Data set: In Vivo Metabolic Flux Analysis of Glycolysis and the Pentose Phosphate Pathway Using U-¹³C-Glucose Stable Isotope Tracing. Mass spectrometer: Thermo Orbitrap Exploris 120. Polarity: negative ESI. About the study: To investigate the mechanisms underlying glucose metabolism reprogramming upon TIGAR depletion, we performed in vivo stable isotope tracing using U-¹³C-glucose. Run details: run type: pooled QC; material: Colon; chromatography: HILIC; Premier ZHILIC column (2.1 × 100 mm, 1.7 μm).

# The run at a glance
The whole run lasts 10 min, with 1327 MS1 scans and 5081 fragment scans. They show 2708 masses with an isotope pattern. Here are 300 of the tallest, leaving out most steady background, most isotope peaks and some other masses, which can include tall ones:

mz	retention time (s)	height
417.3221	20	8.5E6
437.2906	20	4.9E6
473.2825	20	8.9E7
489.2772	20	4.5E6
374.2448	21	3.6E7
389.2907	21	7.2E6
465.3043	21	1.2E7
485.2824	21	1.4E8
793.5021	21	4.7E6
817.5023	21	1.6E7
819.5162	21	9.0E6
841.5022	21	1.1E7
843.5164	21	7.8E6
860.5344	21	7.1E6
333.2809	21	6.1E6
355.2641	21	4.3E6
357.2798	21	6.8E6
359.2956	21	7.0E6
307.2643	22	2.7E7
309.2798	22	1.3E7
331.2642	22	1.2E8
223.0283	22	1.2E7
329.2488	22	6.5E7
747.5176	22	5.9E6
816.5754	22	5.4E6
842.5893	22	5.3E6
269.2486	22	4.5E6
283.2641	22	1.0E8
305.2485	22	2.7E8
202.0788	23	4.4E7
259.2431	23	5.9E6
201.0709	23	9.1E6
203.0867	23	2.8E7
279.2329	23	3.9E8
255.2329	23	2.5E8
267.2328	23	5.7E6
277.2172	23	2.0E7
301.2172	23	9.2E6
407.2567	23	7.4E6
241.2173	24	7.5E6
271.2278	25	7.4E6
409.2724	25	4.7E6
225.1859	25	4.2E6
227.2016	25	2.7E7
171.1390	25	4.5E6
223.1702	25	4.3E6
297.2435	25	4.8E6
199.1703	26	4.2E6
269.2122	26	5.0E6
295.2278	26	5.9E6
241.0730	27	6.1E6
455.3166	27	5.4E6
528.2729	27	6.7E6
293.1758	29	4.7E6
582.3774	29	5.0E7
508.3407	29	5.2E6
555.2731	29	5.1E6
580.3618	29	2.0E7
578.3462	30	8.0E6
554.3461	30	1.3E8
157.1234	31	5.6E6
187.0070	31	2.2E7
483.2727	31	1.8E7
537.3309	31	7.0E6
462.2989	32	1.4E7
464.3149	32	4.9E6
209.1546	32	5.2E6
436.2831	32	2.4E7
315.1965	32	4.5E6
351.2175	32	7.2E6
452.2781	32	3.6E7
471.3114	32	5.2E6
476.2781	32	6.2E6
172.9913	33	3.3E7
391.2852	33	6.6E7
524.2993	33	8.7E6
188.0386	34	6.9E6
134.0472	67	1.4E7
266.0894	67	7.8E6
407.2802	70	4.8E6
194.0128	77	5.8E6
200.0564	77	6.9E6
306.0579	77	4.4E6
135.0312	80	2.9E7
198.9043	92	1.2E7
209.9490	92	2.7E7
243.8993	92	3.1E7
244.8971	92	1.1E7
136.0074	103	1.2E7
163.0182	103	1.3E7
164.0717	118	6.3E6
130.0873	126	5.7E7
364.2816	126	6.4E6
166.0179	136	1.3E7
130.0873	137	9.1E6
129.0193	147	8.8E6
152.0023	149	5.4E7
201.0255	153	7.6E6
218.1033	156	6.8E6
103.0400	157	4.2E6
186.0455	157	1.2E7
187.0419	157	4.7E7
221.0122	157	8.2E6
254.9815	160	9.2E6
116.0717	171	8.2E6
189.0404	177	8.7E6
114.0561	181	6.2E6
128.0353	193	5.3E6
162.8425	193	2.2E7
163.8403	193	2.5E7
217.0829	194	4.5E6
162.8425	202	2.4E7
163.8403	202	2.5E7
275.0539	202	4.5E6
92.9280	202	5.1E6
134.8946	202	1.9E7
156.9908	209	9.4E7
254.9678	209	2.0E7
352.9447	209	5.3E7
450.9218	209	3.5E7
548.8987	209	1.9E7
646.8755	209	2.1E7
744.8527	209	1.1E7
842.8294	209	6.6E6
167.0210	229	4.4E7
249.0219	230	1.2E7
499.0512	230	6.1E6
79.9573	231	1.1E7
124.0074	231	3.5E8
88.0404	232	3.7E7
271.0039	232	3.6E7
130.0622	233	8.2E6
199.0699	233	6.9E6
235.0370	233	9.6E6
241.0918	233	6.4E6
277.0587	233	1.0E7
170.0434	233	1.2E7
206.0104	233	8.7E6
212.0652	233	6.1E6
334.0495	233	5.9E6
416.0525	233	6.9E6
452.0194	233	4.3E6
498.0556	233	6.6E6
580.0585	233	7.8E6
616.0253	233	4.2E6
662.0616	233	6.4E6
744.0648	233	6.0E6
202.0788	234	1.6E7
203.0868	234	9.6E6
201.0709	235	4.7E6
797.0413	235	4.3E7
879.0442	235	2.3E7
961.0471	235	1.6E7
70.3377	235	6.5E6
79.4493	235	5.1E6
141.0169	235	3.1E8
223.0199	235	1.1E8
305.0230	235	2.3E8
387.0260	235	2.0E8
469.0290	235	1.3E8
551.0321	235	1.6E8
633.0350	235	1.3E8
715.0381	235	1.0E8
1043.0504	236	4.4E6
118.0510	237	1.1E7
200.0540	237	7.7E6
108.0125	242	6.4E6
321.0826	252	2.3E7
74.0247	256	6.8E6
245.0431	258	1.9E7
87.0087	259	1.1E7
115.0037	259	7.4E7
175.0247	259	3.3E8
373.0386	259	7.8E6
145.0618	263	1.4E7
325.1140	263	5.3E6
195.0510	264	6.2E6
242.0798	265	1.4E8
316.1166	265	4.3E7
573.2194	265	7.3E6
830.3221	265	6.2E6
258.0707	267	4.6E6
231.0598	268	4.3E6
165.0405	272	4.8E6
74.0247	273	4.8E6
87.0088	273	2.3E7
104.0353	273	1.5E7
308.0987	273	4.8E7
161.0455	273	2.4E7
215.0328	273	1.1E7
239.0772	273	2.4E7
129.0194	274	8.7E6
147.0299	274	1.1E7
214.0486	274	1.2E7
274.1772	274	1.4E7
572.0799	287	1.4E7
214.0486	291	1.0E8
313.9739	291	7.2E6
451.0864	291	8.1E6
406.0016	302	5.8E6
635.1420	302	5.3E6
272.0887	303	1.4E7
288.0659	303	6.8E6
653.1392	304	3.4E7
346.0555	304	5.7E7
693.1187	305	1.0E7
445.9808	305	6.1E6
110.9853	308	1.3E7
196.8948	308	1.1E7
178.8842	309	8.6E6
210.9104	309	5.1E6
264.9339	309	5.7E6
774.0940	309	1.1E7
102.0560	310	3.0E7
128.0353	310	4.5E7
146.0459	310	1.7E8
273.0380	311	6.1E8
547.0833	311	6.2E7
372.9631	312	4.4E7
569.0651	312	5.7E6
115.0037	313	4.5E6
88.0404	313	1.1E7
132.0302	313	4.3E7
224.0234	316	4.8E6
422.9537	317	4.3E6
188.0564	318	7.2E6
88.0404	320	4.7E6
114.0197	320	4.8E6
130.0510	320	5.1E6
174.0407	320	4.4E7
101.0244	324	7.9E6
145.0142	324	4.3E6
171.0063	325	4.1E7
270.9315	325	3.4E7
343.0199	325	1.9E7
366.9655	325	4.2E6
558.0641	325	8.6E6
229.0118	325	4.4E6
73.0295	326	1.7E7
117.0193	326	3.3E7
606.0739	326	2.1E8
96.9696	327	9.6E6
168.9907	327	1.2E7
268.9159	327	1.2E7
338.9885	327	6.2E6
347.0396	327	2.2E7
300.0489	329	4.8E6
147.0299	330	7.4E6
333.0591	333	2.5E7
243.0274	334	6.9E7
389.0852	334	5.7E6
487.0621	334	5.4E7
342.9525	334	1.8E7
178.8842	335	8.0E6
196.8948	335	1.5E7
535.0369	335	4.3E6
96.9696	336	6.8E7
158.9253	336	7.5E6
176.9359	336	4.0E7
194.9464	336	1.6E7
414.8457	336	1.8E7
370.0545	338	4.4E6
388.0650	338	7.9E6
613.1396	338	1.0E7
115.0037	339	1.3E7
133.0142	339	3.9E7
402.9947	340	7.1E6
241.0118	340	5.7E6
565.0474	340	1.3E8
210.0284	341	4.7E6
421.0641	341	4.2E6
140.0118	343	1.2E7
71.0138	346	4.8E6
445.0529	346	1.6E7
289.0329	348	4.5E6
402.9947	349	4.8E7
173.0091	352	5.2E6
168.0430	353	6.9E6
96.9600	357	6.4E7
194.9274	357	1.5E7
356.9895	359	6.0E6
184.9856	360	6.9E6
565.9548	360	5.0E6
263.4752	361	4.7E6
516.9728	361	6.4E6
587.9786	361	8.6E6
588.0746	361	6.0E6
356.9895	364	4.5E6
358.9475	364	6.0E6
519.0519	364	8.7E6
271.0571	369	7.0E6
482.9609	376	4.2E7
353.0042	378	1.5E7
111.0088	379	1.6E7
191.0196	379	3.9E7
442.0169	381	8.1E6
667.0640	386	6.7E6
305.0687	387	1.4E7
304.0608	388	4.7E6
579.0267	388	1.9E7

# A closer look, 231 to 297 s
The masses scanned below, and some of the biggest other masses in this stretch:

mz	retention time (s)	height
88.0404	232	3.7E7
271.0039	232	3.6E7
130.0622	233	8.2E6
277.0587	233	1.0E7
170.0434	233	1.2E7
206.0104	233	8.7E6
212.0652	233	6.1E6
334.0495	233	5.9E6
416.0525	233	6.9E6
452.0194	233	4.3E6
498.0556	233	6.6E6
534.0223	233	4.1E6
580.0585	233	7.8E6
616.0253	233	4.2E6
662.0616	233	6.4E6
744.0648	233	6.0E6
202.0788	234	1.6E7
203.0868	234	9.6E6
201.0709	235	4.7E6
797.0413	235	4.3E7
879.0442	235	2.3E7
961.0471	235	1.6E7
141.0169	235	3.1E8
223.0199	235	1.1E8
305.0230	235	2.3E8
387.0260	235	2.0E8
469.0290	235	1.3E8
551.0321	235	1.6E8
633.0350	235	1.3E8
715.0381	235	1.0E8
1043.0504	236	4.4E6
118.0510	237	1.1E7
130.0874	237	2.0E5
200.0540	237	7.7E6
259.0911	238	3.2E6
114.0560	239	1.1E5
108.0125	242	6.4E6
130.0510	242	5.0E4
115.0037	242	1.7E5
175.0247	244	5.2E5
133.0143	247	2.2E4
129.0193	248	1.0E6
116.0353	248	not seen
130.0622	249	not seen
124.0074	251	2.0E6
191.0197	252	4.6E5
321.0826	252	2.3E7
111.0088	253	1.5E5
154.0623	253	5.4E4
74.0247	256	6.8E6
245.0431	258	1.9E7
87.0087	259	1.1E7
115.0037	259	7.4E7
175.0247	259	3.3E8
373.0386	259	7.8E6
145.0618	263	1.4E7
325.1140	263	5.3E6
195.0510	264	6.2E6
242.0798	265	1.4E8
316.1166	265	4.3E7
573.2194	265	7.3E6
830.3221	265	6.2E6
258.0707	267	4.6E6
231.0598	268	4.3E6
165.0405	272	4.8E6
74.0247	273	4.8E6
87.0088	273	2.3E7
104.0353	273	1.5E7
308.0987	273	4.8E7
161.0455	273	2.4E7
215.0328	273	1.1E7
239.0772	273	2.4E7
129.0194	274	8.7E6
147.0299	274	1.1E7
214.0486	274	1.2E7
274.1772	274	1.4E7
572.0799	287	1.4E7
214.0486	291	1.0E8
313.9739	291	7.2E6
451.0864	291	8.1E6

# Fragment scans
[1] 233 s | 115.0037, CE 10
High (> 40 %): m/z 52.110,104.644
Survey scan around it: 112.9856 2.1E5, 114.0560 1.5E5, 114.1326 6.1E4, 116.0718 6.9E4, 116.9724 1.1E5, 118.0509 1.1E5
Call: The ion is C4H3O4-. This scan alone may not settle the call.

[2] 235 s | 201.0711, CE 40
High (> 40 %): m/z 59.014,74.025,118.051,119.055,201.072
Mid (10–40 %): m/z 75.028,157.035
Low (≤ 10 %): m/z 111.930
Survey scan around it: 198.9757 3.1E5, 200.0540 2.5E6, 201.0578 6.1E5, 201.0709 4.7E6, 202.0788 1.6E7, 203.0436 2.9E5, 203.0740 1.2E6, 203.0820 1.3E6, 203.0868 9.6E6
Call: Fragments with one fitting formula: 74.025 C2H4NO2-, 59.014 C2H3O2-. Commonly read as 74.025 (glycinate), though other structures fit.

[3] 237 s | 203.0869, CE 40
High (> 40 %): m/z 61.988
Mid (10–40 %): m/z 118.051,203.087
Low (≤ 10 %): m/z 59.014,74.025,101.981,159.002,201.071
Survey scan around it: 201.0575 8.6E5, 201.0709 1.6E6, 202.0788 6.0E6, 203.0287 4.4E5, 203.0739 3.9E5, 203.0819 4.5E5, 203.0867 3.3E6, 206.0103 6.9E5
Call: Fragments with one fitting formula: 74.025 C2H4NO2-.

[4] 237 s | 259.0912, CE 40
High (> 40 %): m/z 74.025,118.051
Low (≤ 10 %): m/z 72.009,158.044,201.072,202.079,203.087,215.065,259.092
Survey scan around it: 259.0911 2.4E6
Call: Fragments with one fitting formula: 118.051 C4H8NO3-, 74.025 C2H4NO2-. Commonly read as 74.025 (glycinate), though other structures fit.

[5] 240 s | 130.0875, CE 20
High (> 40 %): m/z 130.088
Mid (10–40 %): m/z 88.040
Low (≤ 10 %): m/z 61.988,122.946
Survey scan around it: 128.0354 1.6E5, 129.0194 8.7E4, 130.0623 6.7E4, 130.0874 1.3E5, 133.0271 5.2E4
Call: The ion is C6H12NO2-.
Peaks: 88.040 = C3H6NO2-; 130.088 = precursor

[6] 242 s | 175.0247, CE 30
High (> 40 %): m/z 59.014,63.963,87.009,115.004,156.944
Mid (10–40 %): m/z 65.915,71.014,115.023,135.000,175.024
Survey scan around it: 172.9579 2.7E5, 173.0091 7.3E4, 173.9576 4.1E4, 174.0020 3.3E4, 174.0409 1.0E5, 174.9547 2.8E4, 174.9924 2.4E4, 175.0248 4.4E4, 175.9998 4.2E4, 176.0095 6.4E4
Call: The ion is C6H7O6-.
Peaks: 59.014 = C2H3O2-; 71.014 = C3H3O2-; 87.009 = C3H3O3-; 115.004 = C4H3O4-; 175.024 = precursor

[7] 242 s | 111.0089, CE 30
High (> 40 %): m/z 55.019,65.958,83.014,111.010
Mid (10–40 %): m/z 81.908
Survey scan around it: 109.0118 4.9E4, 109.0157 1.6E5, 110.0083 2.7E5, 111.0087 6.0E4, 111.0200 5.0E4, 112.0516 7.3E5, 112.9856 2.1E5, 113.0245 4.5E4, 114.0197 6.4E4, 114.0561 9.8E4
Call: C5H3O3-; most likely C5H4O3 as [M-H]-. No structure assigned.
Peaks: 55.019 = C3H3O-; 83.014 = C4H3O2-
Ranked candidates for C5H4O3 [M-H]-: 4-hydroxyfuran-2-carbaldehyde, O=Cc1cc(O)co1: 0.13; 5-hydroxyfuran-2-carbaldehyde, O=Cc1ccc(O)o1: 0.09; 3-hydroxyfuran-2-carbaldehyde, O=Cc1occc1O: 0.07; 3-hydroxy-2H-pyran-2-one, O=c1occcc1O: 0.06; 2-hydroxyfuran-3-carbaldehyde, O=Cc1ccoc1O: 0.05; not listed: 0.60

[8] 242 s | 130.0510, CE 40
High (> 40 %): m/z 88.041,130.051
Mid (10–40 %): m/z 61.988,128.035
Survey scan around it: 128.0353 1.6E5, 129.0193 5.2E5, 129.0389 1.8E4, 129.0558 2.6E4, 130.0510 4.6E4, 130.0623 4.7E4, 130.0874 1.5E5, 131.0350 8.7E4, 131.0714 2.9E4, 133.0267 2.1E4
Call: The ion is C5H8NO3-.
Peaks: 88.041 = C3H6NO2-; 130.051 = precursor

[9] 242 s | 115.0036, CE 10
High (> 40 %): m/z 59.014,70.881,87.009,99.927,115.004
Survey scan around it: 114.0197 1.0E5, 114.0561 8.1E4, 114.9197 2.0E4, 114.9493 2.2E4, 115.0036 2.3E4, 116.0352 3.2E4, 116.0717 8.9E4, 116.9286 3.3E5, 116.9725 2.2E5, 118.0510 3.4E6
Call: C4H3O4-; most likely C4H4O4 as [M-H]-. No structure assigned.
Peaks: 59.014 = C2H3O2-; 87.009 = C3H3O3-; 115.004 = precursor
Ranked candidates for C4H4O4 [M-H]-: Glycolide, O=C1COC(=O)CO1: 0.24; 2,3,4-trihydroxycyclobut-2-en-1-one, O=C1C(O)=C(O)C1O: 0.08; not listed: 0.68

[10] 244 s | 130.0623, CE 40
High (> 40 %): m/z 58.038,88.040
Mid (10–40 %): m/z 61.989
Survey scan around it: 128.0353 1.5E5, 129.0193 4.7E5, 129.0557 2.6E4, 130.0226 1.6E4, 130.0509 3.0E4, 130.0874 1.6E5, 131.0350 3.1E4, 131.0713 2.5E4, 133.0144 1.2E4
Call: The ion is C4H8N3O2-.
Peaks: 88.040 = C3H6NO2-

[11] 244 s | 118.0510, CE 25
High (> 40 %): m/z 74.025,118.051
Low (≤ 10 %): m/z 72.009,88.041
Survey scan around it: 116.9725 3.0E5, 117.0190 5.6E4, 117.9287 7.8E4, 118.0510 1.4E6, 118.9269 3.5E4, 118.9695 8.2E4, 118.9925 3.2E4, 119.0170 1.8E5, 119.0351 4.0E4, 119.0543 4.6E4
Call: C4H8NO3-; most likely C4H9NO3 as [M-H]-. No structure assigned.
Peaks: 72.009 = C2H2NO2-; 74.025 = C2H4NO2-; 118.051 = precursor
Ranked candidates for C4H9NO3 [M-H]-: threonine, CC(O)C(N)C(=O)O: 0.16; O-methylserine, COCC(N)C(=O)O: 0.05; 2,3-dihydroxybutanamide, CC(O)C(O)C(N)=O: 0.03; not listed: 0.76

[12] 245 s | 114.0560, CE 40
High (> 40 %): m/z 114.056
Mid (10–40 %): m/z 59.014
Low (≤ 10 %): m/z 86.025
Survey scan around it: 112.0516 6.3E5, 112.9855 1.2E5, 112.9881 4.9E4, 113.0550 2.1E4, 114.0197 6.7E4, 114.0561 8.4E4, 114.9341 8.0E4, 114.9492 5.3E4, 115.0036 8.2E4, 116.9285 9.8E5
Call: The ion is C5H8NO2-.
Peaks: 59.014 = C2H3O2-; 86.025 = C3H4NO2-; 114.056 = precursor

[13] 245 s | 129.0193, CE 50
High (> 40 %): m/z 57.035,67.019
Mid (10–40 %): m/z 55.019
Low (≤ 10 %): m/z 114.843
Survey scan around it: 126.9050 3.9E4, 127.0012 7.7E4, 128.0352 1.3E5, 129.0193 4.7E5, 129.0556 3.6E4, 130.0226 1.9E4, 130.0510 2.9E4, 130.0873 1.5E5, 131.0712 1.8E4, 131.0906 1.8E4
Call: The ion is C5H5O4-. Possibly formed in the source.
Peaks: 55.019 = C3H3O-; 57.035 = C3H5O-; 67.019 = C4H3O-

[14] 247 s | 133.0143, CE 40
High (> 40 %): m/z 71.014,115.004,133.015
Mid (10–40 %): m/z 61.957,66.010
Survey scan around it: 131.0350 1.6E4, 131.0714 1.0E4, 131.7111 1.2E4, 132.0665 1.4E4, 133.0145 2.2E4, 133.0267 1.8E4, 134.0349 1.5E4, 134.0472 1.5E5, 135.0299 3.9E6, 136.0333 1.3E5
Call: The ion is C4H5O5-.
Peaks: 71.014 = C3H3O2-; 115.004 = C4H3O4-; 133.015 = precursor

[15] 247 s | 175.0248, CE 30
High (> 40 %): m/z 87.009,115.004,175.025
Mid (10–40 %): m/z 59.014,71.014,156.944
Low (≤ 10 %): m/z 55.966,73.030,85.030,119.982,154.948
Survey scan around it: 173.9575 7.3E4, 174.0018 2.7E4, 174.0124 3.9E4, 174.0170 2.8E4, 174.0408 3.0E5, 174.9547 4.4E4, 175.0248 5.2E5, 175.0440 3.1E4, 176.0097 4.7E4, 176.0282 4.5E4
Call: [M-H]- of Ascorbic acid (C6H8O6); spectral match. O=C1OC(C(O)CO)C(O)=C1O Alternative with the same formula: OCC(O)c1oc(O)c(O)c1O.
Peaks: 59.014 = C2H3O2-; 71.014 = C3H3O2-; 73.030 = C3H5O2-; 85.030 = C4H5O2-; 87.009 = C3H3O3-; 115.004 = C4H3O4-; 175.025 = precursor

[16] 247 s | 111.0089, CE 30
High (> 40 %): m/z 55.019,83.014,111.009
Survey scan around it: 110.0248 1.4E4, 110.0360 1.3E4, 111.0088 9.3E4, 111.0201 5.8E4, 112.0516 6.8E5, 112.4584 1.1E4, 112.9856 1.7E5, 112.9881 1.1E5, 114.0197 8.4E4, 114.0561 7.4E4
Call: C5H3O3-; most likely C5H4O3 as [M-H]-. No structure assigned.
Peaks: 55.019 = C3H3O-; 83.014 = C4H3O2-; 111.009 = precursor
Ranked candidates for C5H4O3 [M-H]-: 3-hydroxy-2H-pyran-2-one, O=c1occcc1O: 0.13; 2-hydroxyfuran-3-carbaldehyde, O=Cc1ccoc1O: 0.06; 5-hydroxyfuran-2-carbaldehyde, O=Cc1ccc(O)o1: 0.06; 3-hydroxyfuran-2-carbaldehyde, O=Cc1occc1O: 0.04; 5-hydroxycyclopent-3-ene-1,2-dione, O=C1C=CC(O)C1=O (in silico): 0.04; not listed: 0.67

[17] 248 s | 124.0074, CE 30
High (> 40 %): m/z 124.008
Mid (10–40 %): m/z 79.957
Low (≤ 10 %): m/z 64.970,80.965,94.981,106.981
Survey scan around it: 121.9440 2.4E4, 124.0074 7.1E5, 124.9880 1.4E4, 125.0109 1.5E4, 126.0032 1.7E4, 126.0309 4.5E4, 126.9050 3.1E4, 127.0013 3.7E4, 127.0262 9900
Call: Neutral formula C2H7NO3S ([M-H]-); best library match Taurine, SMILES NCCS(=O)(=O)O.
Peaks: 64.970 = HO2S-; 80.965 = HO3S-; 94.981 = CH3O3S-; 106.981 = C2H3O3S-; 124.008 = precursor

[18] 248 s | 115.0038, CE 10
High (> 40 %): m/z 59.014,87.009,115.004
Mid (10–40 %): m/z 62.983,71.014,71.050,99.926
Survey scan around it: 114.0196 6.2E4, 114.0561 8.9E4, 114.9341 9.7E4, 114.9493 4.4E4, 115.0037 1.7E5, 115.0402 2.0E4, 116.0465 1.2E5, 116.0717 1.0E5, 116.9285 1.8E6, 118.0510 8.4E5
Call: C4H3O4-; most likely C4H4O4 as [M-H]-. No structure assigned.
Peaks: 59.014 = C2H3O2-; 71.014 = C3H3O2-; 87.009 = C3H3O3-; 115.004 = precursor
Ranked candidates for C4H4O4 [M-H]-: 2-formyloxyprop-2-enoic acid, C=C(OC=O)C(=O)O: 0.07; 3,3-dihydroxyfuran-2-one, O=C1OC=CC1(O)O: 0.07; Formylpyruvate, O=CCC(=O)C(=O)O: 0.04; not listed: 0.82

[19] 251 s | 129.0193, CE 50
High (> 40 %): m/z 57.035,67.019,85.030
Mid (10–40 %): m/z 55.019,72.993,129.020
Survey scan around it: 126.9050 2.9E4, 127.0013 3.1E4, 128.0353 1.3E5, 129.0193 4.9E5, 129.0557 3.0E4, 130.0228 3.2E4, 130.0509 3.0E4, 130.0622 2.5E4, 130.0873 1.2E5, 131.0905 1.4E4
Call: The ion is C5H5O4-. Possibly formed in the source.
Peaks: 55.019 = C3H3O-; 57.035 = C3H5O-; 67.019 = C4H3O-; 72.993 = C2HO3-; 85.030 = C4H5O2-; 129.020 = precursor

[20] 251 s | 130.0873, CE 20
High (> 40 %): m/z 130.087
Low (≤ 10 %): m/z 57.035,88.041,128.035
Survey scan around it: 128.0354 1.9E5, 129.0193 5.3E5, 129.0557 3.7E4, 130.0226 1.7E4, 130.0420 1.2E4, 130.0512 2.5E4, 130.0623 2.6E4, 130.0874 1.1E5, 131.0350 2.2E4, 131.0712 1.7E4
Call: The ion is C6H12NO2-.
Peaks: 57.035 = C3H5O-; 88.041 = C3H6NO2-; 130.087 = precursor

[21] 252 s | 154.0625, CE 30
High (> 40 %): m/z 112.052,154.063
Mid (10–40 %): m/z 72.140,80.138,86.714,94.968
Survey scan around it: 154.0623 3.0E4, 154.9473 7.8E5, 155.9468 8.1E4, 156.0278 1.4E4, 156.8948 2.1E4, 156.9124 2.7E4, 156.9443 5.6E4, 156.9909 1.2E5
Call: The ion is C6H8N3O2-. This scan alone may not settle the call.

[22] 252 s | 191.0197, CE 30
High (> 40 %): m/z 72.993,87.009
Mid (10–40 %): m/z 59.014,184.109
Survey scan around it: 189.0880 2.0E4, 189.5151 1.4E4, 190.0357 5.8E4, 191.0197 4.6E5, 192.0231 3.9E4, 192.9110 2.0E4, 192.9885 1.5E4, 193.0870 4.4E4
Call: The ion is C6H7O7-.
Peaks: 59.014 = C2H3O2-; 72.993 = C2HO3-; 87.009 = C3H3O3-

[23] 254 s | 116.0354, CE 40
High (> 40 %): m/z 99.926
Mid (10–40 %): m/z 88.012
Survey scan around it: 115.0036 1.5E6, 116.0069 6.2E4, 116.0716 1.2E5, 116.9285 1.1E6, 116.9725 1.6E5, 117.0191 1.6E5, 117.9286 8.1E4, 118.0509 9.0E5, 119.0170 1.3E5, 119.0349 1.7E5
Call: The ion is C4H6NO3-. This scan alone may not settle the call.

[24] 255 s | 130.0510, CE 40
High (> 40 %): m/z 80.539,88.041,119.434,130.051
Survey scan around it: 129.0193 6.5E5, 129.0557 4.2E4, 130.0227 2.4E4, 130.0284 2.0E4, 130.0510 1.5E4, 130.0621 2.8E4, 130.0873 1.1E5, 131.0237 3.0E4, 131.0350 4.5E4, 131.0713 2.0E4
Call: The ion is C5H8NO3-. This scan alone may not settle the call. The spectrum may be mixed.

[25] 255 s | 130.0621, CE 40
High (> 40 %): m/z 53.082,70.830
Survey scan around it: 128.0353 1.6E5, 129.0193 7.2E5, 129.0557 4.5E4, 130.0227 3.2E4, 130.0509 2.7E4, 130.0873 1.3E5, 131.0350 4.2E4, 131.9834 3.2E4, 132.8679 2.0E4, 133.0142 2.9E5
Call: The ion is C4H8N3O2-. This scan alone may not settle the call.

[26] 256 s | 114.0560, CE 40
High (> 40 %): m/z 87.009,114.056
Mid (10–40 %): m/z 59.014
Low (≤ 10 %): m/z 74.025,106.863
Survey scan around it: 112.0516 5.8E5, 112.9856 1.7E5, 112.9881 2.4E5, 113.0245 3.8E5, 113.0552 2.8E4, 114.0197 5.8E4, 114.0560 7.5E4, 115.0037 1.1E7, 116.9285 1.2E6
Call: Ion formula probably C5H8NO2-. Much of the strong signal is not assigned to this ion.

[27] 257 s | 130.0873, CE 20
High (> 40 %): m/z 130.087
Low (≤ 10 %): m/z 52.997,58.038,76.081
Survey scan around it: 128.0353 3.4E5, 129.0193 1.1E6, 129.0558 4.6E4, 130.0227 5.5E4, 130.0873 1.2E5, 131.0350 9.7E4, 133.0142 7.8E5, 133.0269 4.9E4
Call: The ion is C6H12NO2-.

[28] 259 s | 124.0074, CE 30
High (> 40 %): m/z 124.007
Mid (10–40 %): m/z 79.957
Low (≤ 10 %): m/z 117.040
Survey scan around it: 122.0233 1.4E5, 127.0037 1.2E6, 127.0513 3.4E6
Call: C2H7NO3S, seen as [M-H]-; assigned to Taurine, NCCS(=O)(=O)O. This scan alone may not settle the call.
Ranked candidates for C2H7NO3S [M-H]-: Taurine, NCCS(=O)(=O)O: 0.90; not listed: 0.10

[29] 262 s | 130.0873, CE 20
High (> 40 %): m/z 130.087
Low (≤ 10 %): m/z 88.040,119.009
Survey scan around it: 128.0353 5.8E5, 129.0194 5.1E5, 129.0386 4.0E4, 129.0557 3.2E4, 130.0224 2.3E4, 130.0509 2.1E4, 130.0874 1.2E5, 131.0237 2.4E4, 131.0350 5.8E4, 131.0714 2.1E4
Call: The ion is C6H12NO2-. This scan alone may not settle the call.
Peaks: 88.040 = C3H6NO2-; 130.087 = precursor

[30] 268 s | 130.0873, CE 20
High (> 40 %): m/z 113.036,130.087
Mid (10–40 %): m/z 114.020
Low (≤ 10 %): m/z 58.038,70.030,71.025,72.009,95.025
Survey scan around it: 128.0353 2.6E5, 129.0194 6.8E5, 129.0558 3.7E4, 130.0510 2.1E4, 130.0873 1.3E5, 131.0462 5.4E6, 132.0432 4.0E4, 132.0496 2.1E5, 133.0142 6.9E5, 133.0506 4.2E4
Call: The ion is C6H12NO2-. This scan alone may not settle the call.

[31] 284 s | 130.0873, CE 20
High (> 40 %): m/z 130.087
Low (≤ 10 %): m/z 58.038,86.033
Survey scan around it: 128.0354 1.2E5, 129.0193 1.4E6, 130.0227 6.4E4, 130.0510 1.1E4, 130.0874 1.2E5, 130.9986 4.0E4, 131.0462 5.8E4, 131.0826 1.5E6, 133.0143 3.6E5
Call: The ion is C6H12NO2-. This scan alone may not settle the call.

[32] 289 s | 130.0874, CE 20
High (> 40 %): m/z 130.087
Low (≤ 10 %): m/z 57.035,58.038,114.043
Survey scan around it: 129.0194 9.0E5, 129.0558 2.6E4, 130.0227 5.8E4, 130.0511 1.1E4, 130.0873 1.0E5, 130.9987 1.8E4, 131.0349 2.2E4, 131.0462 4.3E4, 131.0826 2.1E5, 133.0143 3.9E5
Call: Ion formula probably C6H12NO2-.

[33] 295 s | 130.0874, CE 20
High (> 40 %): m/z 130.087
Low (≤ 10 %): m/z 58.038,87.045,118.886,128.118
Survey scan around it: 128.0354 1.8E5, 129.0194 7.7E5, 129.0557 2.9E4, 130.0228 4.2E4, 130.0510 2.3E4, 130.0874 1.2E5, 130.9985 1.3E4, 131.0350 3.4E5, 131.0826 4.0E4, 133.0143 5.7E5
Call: The ion is C6H12NO2-.

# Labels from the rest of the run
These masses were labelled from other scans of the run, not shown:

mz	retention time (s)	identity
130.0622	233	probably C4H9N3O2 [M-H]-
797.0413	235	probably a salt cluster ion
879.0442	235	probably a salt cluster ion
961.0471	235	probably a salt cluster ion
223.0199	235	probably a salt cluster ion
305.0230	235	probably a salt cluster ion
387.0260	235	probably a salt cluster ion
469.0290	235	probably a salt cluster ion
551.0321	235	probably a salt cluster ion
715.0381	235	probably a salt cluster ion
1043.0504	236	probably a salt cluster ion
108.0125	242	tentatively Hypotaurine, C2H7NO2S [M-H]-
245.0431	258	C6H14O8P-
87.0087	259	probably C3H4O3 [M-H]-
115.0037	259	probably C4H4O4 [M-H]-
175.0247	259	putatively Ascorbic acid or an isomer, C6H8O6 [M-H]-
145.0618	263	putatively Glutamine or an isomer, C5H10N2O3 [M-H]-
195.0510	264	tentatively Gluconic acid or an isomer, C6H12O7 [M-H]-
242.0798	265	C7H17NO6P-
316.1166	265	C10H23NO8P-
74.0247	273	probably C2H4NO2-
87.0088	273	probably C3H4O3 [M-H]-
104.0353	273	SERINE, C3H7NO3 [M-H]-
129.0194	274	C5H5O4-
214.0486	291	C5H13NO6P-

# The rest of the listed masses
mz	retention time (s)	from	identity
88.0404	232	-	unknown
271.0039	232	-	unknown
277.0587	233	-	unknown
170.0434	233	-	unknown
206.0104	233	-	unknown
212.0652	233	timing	probably [M-H+CH3COONa]- of the molecule that gives 130.0622 (C4H9N3O2)
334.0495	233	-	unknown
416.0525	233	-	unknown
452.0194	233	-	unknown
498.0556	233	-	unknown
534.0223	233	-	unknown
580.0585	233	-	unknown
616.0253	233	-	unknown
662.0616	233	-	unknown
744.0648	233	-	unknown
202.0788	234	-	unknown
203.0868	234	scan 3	unknown
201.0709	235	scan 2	unknown
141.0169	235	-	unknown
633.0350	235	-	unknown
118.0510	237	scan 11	probably C4H9NO3 [M-H]-
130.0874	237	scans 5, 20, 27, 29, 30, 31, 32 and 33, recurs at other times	C6H12NO2- (perhaps background, or a peak's tail)
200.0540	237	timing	probably [M-H+CH3COONa]- of the molecule that gives 118.0510 (C4H9NO3)
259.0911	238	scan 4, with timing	probably [2M+Na-2H]- of the molecule that gives 118.0510 (C4H9NO3)
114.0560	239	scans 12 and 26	C5H8NO2-
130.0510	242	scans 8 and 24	C5H8NO3-
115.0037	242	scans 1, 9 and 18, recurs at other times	probably C4H4O4 [M-H]- (perhaps background, or a peak's tail)
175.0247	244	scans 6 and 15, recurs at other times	putatively Ascorbic acid or an isomer, C6H8O6 [M-H]- (perhaps background, or a peak's tail)
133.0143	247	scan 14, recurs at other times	C4H5O5- (perhaps background, or a peak's tail)
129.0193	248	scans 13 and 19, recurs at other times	C5H5O4- (perhaps background, or a peak's tail)
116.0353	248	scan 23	probably C4H6NO3- (not in the survey scan, so doubtful)
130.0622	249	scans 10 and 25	C4H8N3O2- (not in the survey scan, so doubtful)
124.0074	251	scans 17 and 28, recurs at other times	putatively Taurine, C2H7NO3S [M-H]- (perhaps background, or a peak's tail)
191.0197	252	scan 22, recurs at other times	C6H7O7- (perhaps background, or a peak's tail)
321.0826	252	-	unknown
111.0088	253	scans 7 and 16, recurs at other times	probably C5H4O3 [M-H]- (perhaps background, or a peak's tail)
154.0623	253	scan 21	probably C6H8N3O2-
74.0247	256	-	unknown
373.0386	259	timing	probably [2M+Na-2H]- of the molecule that gives 175.0247 (putatively Ascorbic acid or an isomer)
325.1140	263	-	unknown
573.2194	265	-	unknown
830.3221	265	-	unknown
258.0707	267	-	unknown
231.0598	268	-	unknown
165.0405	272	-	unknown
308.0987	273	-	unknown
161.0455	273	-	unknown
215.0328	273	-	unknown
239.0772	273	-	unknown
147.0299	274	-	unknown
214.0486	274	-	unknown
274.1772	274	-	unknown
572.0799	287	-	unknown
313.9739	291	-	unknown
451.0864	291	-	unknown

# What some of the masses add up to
- At 233 s, 2 masses probably come from one molecule, C4H9N3O2: 130.0622 [M-H]- and 212.0652 [M-H+CH3COONa]-.
- At 237 s, 3 masses probably come from one molecule, C4H9NO3: 118.0510 [M-H]-, 200.0540 [M-H+CH3COONa]- and 259.0911 [2M+Na-2H]-.
- At 259 s, 2 masses probably come from one molecule, putatively Ascorbic acid or an isomer (C6H8O6): 175.0247 [M-H]- and 373.0386 [2M+Na-2H]-.